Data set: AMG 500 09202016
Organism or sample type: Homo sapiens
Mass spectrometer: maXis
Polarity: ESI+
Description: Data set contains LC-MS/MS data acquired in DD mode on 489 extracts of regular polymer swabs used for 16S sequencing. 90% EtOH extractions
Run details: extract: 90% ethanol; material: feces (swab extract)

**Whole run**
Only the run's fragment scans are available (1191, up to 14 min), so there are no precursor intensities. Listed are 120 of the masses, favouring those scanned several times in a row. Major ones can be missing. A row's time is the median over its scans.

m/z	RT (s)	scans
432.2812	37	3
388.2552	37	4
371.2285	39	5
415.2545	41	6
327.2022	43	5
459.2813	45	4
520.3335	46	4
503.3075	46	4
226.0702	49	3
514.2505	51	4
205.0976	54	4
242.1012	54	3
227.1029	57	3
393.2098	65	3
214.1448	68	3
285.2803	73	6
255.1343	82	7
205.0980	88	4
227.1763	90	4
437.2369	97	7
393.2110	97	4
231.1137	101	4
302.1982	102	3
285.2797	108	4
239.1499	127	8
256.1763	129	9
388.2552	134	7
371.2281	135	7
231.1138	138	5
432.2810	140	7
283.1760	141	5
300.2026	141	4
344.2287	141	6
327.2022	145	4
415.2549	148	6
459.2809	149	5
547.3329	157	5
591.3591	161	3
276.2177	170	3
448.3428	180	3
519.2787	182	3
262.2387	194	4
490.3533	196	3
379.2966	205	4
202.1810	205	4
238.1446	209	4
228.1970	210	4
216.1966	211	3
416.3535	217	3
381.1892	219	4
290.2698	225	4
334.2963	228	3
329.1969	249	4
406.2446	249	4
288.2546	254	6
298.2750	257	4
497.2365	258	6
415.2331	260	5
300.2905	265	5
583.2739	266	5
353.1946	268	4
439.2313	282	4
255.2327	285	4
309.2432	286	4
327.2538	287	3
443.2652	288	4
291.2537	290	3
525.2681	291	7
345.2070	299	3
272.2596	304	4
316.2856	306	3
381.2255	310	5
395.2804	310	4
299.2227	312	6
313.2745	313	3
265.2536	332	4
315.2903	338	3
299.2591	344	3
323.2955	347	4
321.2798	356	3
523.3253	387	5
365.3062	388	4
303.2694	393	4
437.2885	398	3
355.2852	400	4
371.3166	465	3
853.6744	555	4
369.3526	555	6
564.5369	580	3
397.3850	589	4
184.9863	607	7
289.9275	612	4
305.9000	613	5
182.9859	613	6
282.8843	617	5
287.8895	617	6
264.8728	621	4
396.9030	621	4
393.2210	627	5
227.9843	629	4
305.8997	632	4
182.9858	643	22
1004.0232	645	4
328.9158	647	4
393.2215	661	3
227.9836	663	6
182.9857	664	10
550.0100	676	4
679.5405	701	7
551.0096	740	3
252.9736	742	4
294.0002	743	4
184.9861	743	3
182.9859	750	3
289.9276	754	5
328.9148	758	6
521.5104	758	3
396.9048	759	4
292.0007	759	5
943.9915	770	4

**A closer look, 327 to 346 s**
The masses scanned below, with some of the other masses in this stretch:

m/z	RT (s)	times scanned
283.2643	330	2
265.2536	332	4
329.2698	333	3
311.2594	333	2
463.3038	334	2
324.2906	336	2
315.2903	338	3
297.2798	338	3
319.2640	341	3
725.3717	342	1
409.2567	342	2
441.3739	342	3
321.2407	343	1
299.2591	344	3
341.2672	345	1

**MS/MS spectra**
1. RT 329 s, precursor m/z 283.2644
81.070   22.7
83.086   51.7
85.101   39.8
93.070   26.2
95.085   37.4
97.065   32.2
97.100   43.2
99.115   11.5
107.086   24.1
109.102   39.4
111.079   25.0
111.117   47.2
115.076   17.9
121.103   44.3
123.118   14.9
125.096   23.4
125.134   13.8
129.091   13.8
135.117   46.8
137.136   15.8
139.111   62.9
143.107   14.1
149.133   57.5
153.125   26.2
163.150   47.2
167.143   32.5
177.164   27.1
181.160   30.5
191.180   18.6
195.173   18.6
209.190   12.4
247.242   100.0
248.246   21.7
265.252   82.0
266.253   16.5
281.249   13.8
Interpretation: Ion formula C18H35O2+; adduct and structure open.
Peak formulas, by exact mass:
  81.070 = C6H9+
  83.086 = C6H11+
  85.101 = C6H13+
  93.070 = C7H9+
  95.085 = C7H11+
  97.065 = C6H9O+
  97.100 = C7H13+
  107.086 = C8H11+
  109.102 = C8H13+
  111.117 = C8H15+
  115.076 = C6H11O2+
  125.096 = C8H13O+
  129.091 = C7H13O2+
  135.117 = C10H15+
  139.111 = C9H15O+
  143.107 = C8H15O2+
  149.133 = C11H17+
  167.143 = C11H19O+
  181.160 = C12H21O+
  209.190 = C14H25O+
  247.242 = C18H31+
  265.252 = C18H33O+

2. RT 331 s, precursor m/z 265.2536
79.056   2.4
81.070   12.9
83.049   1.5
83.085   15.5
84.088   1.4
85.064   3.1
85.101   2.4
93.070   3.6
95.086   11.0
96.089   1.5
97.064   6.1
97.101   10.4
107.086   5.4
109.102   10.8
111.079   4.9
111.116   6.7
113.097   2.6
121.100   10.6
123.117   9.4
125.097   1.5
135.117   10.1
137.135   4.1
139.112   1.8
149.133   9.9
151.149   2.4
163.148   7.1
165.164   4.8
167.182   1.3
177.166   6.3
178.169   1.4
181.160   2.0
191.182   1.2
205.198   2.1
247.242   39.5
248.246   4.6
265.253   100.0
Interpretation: Ion formula C18H33O+; adduct and structure open.
Peak formulas, by exact mass:
  81.070 = C6H9+
  83.085 = C6H11+
  85.101 = C6H13+
  93.070 = C7H9+
  95.086 = C7H11+
  97.064 = C6H9O+
  97.101 = C7H13+
  107.086 = C8H11+
  109.102 = C8H13+
  113.097 = C7H13O+
  121.100 = C9H13+
  123.117 = C9H15+
  135.117 = C10H15+
  139.112 = C9H15O+
  149.133 = C11H17+
  151.149 = C11H19+
  163.148 = C12H19+
  165.164 = C12H21+
  181.160 = C12H21O+
  247.242 = C18H31+
  265.253 = C18H33O+ precursor

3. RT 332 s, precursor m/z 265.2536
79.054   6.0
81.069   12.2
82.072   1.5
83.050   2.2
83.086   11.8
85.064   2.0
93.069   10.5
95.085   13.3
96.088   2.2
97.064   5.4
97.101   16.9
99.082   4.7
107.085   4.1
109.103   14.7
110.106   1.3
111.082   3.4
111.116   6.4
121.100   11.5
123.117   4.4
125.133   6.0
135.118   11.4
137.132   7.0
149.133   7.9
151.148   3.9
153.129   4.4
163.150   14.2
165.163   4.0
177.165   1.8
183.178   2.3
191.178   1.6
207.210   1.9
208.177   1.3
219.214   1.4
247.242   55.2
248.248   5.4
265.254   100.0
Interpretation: Ion formula C18H33O+; adduct and structure open.
Peak formulas, by exact mass:
  79.054 = C6H7+
  81.069 = C6H9+
  83.086 = C6H11+
  95.085 = C7H11+
  97.064 = C6H9O+
  97.101 = C7H13+
  107.085 = C8H11+
  121.100 = C9H13+
  123.117 = C9H15+
  125.133 = C9H17+
  135.118 = C10H15+
  137.132 = C10H17+
  149.133 = C11H17+
  151.148 = C11H19+
  165.163 = C12H21+
  247.242 = C18H31+
  265.254 = C18H33O+ precursor

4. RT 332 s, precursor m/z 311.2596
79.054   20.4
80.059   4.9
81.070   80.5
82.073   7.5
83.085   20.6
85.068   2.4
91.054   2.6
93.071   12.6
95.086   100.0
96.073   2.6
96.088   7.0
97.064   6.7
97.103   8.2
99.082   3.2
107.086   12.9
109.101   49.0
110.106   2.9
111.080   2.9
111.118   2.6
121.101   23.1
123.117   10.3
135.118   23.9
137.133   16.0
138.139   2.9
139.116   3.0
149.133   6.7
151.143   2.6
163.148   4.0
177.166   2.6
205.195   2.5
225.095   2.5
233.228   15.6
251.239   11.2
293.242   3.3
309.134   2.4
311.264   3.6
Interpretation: Ion formula C19H35O3+; adduct and structure open. Likely class: Fatty Acyls.
Peak formulas, by exact mass:
  79.054 = C6H7+
  81.070 = C6H9+
  83.085 = C6H11+
  93.071 = C7H9+
  95.086 = C7H11+
  97.064 = C6H9O+
  107.086 = C8H11+
  109.101 = C8H13+
  121.101 = C9H13+
  123.117 = C9H15+
  137.133 = C10H17+
  149.133 = C11H17+

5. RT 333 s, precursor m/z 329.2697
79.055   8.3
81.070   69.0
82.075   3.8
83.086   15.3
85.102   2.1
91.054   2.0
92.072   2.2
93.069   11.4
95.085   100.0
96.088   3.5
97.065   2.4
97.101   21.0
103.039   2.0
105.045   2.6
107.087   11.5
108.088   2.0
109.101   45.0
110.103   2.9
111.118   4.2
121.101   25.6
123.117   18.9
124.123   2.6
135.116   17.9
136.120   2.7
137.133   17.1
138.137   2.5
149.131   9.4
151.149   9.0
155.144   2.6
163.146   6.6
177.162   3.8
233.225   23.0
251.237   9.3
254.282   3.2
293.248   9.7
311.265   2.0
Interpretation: Tentatively Avocadene 1-acetate, C=CCCCCCCCCCCCC(O)CC(O)COC(C)=O or a related isomer (C19H36O4, [M+H]+).
Peak formulas, by exact mass:
  79.055 = C6H7+
  81.070 = C6H9+
  83.086 = C6H11+
  93.069 = C7H9+
  95.085 = C7H11+
  97.101 = C7H13+
  109.101 = C8H13+
  121.101 = C9H13+
  123.117 = C9H15+
  135.116 = C10H15+
  137.133 = C10H17+
  251.237 = C17H31O+
  293.248 = C19H33O2+

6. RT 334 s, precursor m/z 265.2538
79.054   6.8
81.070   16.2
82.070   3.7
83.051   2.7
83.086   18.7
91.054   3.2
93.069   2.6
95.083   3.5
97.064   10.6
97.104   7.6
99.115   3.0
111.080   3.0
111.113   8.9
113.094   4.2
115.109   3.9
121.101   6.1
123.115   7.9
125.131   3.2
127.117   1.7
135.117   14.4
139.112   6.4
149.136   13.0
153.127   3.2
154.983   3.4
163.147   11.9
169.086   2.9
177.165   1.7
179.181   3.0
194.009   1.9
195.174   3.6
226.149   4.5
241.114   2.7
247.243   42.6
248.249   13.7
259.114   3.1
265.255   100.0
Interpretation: Ion formula C18H33O+; adduct and structure open.
Peak formulas, by exact mass:
  79.054 = C6H7+
  81.070 = C6H9+
  83.086 = C6H11+
  91.054 = C7H7+
  93.069 = C7H9+
  111.080 = C7H11O+
  121.101 = C9H13+
  135.117 = C10H15+
  139.112 = C9H15O+
  153.127 = C10H17O+
  163.147 = C12H19+
  195.174 = C13H23O+
  247.243 = C18H31+
  265.255 = C18H33O+ precursor

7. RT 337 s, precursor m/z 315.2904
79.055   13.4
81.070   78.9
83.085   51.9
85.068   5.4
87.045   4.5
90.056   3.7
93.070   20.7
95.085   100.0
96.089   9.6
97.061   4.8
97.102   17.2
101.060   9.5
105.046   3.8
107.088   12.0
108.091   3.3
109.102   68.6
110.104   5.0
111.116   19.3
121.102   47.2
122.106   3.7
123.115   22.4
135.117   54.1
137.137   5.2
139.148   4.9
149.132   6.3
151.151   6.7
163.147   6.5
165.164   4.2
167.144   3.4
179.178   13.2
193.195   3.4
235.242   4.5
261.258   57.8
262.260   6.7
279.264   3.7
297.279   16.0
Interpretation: Likely formula C19H38O3 ([M+H]+, ion C19H39O3+).
Peak formulas, by exact mass:
  79.055 = C6H7+
  81.070 = C6H9+
  83.085 = C6H11+
  87.045 = C4H7O2+
  93.070 = C7H9+
  95.085 = C7H11+
  97.102 = C7H13+
  101.060 = C5H9O2+
  109.102 = C8H13+
  111.116 = C8H15+
  121.102 = C9H13+
  135.117 = C10H15+
  139.148 = C10H19+
  149.132 = C11H17+
  165.164 = C12H21+
  235.242 = C17H31+
  261.258 = C19H33+
  297.279 = C19H37O2+

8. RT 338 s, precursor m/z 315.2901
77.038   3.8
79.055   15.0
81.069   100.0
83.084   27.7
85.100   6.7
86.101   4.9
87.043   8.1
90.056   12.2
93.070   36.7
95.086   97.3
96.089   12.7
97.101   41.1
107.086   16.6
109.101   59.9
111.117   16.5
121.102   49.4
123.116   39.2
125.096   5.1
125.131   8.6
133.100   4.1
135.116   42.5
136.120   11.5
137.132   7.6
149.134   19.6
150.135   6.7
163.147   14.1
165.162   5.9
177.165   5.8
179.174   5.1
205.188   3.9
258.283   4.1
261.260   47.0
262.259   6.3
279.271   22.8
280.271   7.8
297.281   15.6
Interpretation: Ion formula C19H39O3+; adduct and structure open. This ion alone may not settle the call.
Peak formulas, by exact mass:
  79.055 = C6H7+
  81.069 = C6H9+
  87.043 = C4H7O2+
  93.070 = C7H9+
  95.086 = C7H11+
  97.101 = C7H13+
  107.086 = C8H11+
  109.101 = C8H13+
  111.117 = C8H15+
  121.102 = C9H13+
  125.096 = C8H13O+
  135.116 = C10H15+

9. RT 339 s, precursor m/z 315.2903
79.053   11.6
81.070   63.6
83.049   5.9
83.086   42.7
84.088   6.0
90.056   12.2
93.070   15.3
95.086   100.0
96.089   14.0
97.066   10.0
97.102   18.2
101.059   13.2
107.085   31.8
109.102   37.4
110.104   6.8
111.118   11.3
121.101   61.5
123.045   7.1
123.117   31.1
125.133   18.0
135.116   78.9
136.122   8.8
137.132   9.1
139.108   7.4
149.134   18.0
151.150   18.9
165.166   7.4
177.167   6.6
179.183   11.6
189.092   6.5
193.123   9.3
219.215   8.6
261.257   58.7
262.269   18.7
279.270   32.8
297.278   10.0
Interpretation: Likely formula C19H38O3 ([M+H]+, ion C19H39O3+).
Peak formulas, by exact mass:
  81.070 = C6H9+
  83.049 = C5H7O+
  83.086 = C6H11+
  93.070 = C7H9+
  95.086 = C7H11+
  97.066 = C6H9O+
  97.102 = C7H13+
  101.059 = C5H9O2+
  107.085 = C8H11+
  109.102 = C8H13+
  121.101 = C9H13+
  123.117 = C9H15+
  125.133 = C9H17+
  135.116 = C10H15+
  137.132 = C10H17+
  149.134 = C11H17+
  261.257 = C19H33+
  279.270 = C19H35O+
  297.278 = C19H37O2+

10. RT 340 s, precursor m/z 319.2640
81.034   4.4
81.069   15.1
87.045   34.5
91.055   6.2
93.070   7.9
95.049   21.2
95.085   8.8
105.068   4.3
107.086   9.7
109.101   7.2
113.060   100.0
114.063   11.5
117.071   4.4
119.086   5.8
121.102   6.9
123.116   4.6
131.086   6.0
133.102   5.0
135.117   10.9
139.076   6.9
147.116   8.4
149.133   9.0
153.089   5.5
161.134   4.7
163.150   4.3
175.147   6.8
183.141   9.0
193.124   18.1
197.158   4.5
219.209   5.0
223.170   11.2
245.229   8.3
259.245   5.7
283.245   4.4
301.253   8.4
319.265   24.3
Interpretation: Ion formula C21H35O2+; adduct and structure open.
Peak formulas, by exact mass:
  81.034 = C5H5O+
  81.069 = C6H9+
  87.045 = C4H7O2+
  91.055 = C7H7+
  93.070 = C7H9+
  95.049 = C6H7O+
  95.085 = C7H11+
  107.086 = C8H11+
  109.101 = C8H13+
  113.060 = C6H9O2+
  117.071 = C9H9+
  119.086 = C9H11+
  123.116 = C9H15+
  131.086 = C10H11+
  133.102 = C10H13+
  135.117 = C10H15+
  139.076 = C8H11O2+
  147.116 = C11H15+
  149.133 = C11H17+
  223.170 = C14H23O2+
  301.253 = C21H33O+
  319.265 = C21H35O2+ precursor

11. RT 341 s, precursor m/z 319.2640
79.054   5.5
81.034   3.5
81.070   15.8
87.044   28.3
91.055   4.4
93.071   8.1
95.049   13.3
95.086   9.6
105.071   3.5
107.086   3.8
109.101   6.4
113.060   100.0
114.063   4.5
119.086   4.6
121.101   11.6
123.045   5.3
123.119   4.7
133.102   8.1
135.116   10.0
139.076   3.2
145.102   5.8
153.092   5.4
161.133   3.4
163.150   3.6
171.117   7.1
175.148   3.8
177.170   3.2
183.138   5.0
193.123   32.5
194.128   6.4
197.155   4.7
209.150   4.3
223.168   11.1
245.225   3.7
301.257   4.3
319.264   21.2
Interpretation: Ion formula C21H35O2+; adduct and structure open.
Peak formulas, by exact mass:
  79.054 = C6H7+
  81.070 = C6H9+
  87.044 = C4H7O2+
  91.055 = C7H7+
  93.071 = C7H9+
  95.049 = C6H7O+
  95.086 = C7H11+
  109.101 = C8H13+
  113.060 = C6H9O2+
  119.086 = C9H11+
  121.101 = C9H13+
  123.045 = C7H7O2+
  135.116 = C10H15+
  145.102 = C11H13+
  153.092 = C9H13O2+
  171.117 = C13H15+
  183.138 = C11H19O2+
  193.123 = C12H17O2+
  223.168 = C14H23O2+
  319.264 = C21H35O2+ precursor

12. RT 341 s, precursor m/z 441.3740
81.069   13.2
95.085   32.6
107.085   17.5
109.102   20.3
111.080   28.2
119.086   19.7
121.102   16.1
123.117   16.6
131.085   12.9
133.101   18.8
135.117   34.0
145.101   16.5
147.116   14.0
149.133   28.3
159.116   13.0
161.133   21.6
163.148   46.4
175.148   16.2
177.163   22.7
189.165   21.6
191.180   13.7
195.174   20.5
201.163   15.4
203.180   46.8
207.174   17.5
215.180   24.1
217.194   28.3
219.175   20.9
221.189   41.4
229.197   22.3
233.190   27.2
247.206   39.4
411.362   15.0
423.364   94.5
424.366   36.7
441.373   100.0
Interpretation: Ion formula C30H49O2+; adduct and structure open. Likely class: Prenol lipids.
Peak formulas, by exact mass:
  95.085 = C7H11+
  107.085 = C8H11+
  111.080 = C7H11O+
  119.086 = C9H11+
  121.102 = C9H13+
  123.117 = C9H15+
  131.085 = C10H11+
  133.101 = C10H13+
  135.117 = C10H15+
  145.101 = C11H13+
  147.116 = C11H15+
  149.133 = C11H17+
  159.116 = C12H15+
  161.133 = C12H17+
  163.148 = C12H19+
  175.148 = C13H19+
  191.180 = C14H23+
  195.174 = C13H23O+
  203.180 = C15H23+
  207.174 = C14H23O+
  215.180 = C16H23+
  219.175 = C15H23O+
  221.189 = C15H25O+
  233.190 = C16H25O+
  247.206 = C17H27O+
  411.362 = C29H47O+
  423.364 = C30H47O+
  441.373 = C30H49O2+ precursor

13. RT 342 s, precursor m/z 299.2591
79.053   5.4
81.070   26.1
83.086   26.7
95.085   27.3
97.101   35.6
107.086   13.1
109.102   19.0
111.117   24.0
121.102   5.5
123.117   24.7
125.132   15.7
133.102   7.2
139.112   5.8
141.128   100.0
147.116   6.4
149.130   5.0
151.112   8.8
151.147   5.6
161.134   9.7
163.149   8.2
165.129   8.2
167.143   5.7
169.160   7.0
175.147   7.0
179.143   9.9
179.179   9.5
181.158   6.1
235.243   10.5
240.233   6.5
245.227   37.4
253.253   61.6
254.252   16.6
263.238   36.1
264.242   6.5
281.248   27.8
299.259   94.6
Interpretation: Ion formula C18H35O3+; adduct and structure open. Likely class: Fatty Acyls.
Peak formulas, by exact mass:
  81.070 = C6H9+
  83.086 = C6H11+
  95.085 = C7H11+
  97.101 = C7H13+
  107.086 = C8H11+
  109.102 = C8H13+
  111.117 = C8H15+
  121.102 = C9H13+
  123.117 = C9H15+
  125.132 = C9H17+
  133.102 = C10H13+
  139.112 = C9H15O+
  141.128 = C9H17O+
  147.116 = C11H15+
  151.112 = C10H15O+
  151.147 = C11H19+
  163.149 = C12H19+
  167.143 = C11H19O+
  179.179 = C13H23+
  181.158 = C12H21O+
  235.243 = C17H31+
  245.227 = C18H29+
  253.253 = C17H33O+
  263.238 = C18H31O+
  281.248 = C18H33O2+
  299.259 = C18H35O3+ precursor

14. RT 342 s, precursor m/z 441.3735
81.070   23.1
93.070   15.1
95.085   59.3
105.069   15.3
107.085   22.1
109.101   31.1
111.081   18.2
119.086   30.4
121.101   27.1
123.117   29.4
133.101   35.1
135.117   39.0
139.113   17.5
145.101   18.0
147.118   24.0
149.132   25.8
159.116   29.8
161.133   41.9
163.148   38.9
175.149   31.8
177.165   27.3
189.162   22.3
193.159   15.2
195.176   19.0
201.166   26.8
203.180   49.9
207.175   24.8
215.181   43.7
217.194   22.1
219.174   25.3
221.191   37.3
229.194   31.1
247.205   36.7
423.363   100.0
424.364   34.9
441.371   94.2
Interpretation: Ion formula C30H49O2+; adduct and structure open.
Peak formulas, by exact mass:
  81.070 = C6H9+
  93.070 = C7H9+
  95.085 = C7H11+
  107.085 = C8H11+
  109.101 = C8H13+
  111.081 = C7H11O+
  119.086 = C9H11+
  121.101 = C9H13+
  123.117 = C9H15+
  133.101 = C10H13+
  135.117 = C10H15+
  145.101 = C11H13+
  147.118 = C11H15+
  149.132 = C11H17+
  159.116 = C12H15+
  161.133 = C12H17+
  163.148 = C12H19+
  175.149 = C13H19+
  177.165 = C13H21+
  193.159 = C13H21O+
  203.180 = C15H23+
  207.175 = C14H23O+
  215.181 = C16H23+
  217.194 = C16H25+
  219.174 = C15H23O+
  221.191 = C15H25O+
  247.205 = C17H27O+
  423.363 = C30H47O+
  441.371 = C30H49O2+ precursor

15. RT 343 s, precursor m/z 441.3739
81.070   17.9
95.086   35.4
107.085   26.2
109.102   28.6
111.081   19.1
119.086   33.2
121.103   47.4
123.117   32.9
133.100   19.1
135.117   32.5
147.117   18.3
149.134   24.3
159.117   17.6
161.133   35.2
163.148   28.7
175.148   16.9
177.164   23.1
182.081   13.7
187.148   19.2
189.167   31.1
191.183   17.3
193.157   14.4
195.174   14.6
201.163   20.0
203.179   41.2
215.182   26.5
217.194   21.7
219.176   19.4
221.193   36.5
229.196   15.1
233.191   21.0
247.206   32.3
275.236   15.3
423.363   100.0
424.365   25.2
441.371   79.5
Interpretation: Ion formula C30H49O2+; adduct and structure open. Likely class: Prenol lipids.
Peak formulas, by exact mass:
  81.070 = C6H9+
  95.086 = C7H11+
  107.085 = C8H11+
  109.102 = C8H13+
  111.081 = C7H11O+
  119.086 = C9H11+
  123.117 = C9H15+
  135.117 = C10H15+
  147.117 = C11H15+
  149.134 = C11H17+
  159.117 = C12H15+
  161.133 = C12H17+
  163.148 = C12H19+
  175.148 = C13H19+
  177.164 = C13H21+
  187.148 = C14H19+
  195.174 = C13H23O+
  201.163 = C15H21+
  203.179 = C15H23+
  229.196 = C17H25+
  233.191 = C16H25O+
  247.206 = C17H27O+
  275.236 = C19H31O+
  423.363 = C30H47O+
  441.371 = C30H49O2+ precursor

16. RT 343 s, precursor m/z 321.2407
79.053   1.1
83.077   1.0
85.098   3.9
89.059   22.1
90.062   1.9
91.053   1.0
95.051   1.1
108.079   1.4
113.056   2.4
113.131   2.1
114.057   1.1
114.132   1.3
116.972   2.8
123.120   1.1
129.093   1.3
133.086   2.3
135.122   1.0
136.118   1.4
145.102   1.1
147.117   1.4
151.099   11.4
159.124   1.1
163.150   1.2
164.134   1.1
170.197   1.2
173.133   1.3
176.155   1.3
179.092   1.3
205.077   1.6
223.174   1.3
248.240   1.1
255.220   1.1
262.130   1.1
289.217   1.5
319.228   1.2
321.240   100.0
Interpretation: Ion formula C18H34NaO3+; adduct and structure open. This ion alone may not settle the call.
Peak formulas, by exact mass:
  145.102 = C11H13+
  147.117 = C11H15+
  173.133 = C13H17+
  321.240 = C18H34NaO3+ precursor

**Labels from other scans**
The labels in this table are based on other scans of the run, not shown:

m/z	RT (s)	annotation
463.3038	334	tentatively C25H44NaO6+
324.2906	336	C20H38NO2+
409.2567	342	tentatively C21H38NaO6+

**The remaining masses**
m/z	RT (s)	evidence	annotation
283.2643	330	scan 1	C18H35O2+
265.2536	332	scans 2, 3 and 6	C18H33O+
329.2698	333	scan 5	tentatively Avocadene 1-acetate or an isomer, C19H36O4 [M+H]+
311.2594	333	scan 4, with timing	probably [M+H-H2O]+ of the molecule that gives 329.2698 (tentatively Avocadene 1-acetate or an isomer)
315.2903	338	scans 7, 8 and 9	probably C19H38O3 [M+H]+
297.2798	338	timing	probably [M+H-H2O]+ of the molecule that gives 315.2903 (C19H38O3)
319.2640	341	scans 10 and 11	C21H35O2+
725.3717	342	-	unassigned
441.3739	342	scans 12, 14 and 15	C30H49O2+
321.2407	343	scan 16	probably C18H34NaO3+
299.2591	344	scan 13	C18H35O3+
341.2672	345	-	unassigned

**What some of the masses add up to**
- At 333 s, 2 masses probably come from one molecule, tentatively Avocadene 1-acetate or an isomer (C19H36O4): 329.2698 [M+H]+ and 311.2594 [M+H-H2O]+.
- At 338 s, 2 masses probably come from one molecule, C19H38O3: 315.2903 [M+H]+ and 297.2798 [M+H-H2O]+.